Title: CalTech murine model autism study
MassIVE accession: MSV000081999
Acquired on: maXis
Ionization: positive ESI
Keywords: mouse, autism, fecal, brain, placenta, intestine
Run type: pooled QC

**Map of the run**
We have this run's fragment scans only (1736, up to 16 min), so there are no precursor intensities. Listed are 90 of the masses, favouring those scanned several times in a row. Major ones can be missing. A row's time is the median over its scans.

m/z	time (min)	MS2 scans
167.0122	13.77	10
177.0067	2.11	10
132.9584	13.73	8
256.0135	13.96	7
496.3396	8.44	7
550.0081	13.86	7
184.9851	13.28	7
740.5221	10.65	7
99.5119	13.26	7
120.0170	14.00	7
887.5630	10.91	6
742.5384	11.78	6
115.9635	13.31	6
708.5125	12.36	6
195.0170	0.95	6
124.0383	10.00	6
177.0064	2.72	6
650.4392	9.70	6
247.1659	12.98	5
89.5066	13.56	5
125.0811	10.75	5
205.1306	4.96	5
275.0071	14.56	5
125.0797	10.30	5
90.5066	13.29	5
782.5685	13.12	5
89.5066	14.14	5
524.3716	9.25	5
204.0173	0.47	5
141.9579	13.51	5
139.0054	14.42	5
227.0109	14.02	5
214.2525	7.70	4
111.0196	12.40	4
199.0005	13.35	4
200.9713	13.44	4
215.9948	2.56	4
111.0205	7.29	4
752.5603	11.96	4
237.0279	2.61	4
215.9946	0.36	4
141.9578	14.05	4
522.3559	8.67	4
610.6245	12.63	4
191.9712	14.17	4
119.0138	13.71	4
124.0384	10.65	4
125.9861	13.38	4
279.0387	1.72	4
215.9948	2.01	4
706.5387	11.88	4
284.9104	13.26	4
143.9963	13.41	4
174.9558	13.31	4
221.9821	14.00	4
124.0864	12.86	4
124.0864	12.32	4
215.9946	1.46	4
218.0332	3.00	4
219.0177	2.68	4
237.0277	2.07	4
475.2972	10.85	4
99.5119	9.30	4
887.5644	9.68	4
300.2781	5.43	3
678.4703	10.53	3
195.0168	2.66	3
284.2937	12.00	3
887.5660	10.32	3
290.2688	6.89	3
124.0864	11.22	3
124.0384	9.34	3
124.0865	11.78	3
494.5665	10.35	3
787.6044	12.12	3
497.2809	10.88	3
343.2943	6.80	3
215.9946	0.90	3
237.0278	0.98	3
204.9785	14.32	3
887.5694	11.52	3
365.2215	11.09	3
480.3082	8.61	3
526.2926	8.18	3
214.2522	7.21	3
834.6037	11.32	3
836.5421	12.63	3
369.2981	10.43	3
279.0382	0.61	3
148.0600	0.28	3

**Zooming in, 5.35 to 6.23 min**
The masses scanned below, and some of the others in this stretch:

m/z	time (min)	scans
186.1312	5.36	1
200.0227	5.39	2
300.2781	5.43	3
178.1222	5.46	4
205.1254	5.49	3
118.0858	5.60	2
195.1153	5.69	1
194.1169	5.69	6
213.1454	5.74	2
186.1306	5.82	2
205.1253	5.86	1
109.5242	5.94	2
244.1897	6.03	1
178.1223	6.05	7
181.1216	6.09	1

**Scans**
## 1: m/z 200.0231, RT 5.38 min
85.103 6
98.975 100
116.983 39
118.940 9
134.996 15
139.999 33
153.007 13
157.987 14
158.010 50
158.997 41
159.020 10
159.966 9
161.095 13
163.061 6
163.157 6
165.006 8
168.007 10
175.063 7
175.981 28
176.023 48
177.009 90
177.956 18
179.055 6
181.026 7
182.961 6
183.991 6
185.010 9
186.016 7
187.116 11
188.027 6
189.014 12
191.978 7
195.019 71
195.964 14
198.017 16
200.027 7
Likely calcium adduct ion: CaC6H10NO4+. Confidence 0.97.

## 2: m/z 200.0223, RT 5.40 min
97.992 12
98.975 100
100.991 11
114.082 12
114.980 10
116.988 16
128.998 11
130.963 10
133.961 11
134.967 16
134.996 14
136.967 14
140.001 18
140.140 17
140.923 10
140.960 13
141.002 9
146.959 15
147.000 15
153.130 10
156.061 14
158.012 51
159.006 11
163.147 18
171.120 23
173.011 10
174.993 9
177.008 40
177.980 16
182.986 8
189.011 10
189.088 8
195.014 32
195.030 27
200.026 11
Likely calcium adduct ion: CaC6H10NO4+. This scan alone may not settle the call. Confidence 0.95.

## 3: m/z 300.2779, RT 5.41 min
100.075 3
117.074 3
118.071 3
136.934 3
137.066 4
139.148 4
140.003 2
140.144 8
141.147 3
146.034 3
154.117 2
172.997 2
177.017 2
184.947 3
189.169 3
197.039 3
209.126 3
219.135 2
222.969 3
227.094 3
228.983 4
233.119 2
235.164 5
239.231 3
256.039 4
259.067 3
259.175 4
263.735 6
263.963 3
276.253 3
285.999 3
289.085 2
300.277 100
Formula: undetermined. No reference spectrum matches.

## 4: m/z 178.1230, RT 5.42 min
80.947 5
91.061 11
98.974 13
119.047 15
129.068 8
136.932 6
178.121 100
The ion is C11H16NO+. This scan alone may not settle the call.

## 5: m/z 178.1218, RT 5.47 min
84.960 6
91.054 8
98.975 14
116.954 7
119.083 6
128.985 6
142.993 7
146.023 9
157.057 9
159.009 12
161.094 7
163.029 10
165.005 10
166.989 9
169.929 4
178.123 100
Neutral losses: NH3 to 161.094. Ion formula probably C11H16NO+. This scan alone may not settle the call.

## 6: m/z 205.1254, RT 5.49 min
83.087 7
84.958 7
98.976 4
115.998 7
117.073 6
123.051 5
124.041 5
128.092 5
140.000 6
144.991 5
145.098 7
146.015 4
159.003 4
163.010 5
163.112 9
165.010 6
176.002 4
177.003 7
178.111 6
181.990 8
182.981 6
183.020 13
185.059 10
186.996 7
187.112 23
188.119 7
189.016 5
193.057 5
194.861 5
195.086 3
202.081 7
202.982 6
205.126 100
Ion formula probably C10H21O2S+. This scan alone may not settle the call.

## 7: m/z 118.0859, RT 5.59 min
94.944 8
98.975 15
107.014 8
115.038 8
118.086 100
Ion formula probably C5H12NO2+.

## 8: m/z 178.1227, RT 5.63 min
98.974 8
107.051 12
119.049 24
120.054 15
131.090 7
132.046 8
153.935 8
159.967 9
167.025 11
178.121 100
Neutral losses: C3H9N to 119.049. Ion formula probably C11H16NO+.

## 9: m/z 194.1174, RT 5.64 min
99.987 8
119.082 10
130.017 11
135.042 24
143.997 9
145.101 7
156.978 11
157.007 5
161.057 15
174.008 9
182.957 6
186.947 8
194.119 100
Ion formula probably C11H16NO2+.

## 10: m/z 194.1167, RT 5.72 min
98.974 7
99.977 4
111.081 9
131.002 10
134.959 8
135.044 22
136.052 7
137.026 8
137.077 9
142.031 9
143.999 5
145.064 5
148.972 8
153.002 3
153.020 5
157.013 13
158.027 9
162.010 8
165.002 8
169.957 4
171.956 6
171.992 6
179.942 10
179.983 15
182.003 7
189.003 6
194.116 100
Neutral losses: C3H9N to 135.044. Fragment formulas: 145.064 C10H9O+, 135.044 C8H7O2+, 111.081 C7H11O+. Ion formula probably C11H16NO2+.

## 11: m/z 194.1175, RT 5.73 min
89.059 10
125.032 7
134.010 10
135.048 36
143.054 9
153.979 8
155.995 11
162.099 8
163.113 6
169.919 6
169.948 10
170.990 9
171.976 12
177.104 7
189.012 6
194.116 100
Ion formula probably C11H16NO2+.

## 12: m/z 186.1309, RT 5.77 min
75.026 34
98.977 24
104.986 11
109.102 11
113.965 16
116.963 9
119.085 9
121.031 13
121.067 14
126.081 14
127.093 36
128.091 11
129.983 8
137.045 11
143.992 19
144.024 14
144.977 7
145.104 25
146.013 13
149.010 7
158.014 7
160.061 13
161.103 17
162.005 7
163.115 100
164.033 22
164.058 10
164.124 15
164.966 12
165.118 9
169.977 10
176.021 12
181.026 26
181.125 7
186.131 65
Formula: undetermined. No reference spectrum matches.

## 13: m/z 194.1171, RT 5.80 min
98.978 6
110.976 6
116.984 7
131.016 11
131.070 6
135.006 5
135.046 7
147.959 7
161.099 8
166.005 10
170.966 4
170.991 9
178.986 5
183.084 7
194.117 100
Ion formula probably C11H16NO2+. This scan alone may not settle the call.

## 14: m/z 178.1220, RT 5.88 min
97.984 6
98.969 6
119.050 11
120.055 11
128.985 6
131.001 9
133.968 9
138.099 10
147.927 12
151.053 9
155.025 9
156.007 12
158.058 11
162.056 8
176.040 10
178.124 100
The ion is C11H16NO+. This scan alone may not settle the call.

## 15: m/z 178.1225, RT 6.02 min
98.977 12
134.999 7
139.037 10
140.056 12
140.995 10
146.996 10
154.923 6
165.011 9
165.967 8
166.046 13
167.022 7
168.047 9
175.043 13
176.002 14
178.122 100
Ion formula probably C11H16NO+.

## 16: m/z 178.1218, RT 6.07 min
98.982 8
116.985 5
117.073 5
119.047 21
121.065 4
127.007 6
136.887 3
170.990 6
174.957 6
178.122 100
The ion is C11H16NO+. This scan alone may not settle the call.

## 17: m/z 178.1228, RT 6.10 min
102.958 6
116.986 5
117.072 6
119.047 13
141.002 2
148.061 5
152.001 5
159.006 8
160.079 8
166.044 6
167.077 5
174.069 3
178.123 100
The ion is C11H16NO+. This scan alone may not settle the call.

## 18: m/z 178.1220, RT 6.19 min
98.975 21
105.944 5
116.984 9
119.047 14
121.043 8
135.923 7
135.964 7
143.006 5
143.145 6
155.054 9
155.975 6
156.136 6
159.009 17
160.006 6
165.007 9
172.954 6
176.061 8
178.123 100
Ion formula probably C11H16NO+. This scan alone may not settle the call.

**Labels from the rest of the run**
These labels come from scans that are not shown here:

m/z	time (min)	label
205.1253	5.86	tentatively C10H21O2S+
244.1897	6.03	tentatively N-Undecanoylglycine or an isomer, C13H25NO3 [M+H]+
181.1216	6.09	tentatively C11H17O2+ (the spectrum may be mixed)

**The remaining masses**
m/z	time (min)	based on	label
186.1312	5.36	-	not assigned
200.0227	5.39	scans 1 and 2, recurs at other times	probably a calcium adduct ion (perhaps background, or a peak's tail)
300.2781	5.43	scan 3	not assigned
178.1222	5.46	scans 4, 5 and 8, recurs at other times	probably C11H16NO+ (perhaps background, or a peak's tail)
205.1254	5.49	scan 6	tentatively C10H21O2S+
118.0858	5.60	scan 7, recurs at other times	tentatively C5H12NO2+ (perhaps background, or a peak's tail)
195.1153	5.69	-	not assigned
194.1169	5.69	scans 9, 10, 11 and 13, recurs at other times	tentatively C11H16NO2+ (perhaps background, or a peak's tail)
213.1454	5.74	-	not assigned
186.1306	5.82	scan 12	not assigned
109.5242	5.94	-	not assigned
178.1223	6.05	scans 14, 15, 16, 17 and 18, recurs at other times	probably C11H16NO+ (perhaps background, or a peak's tail)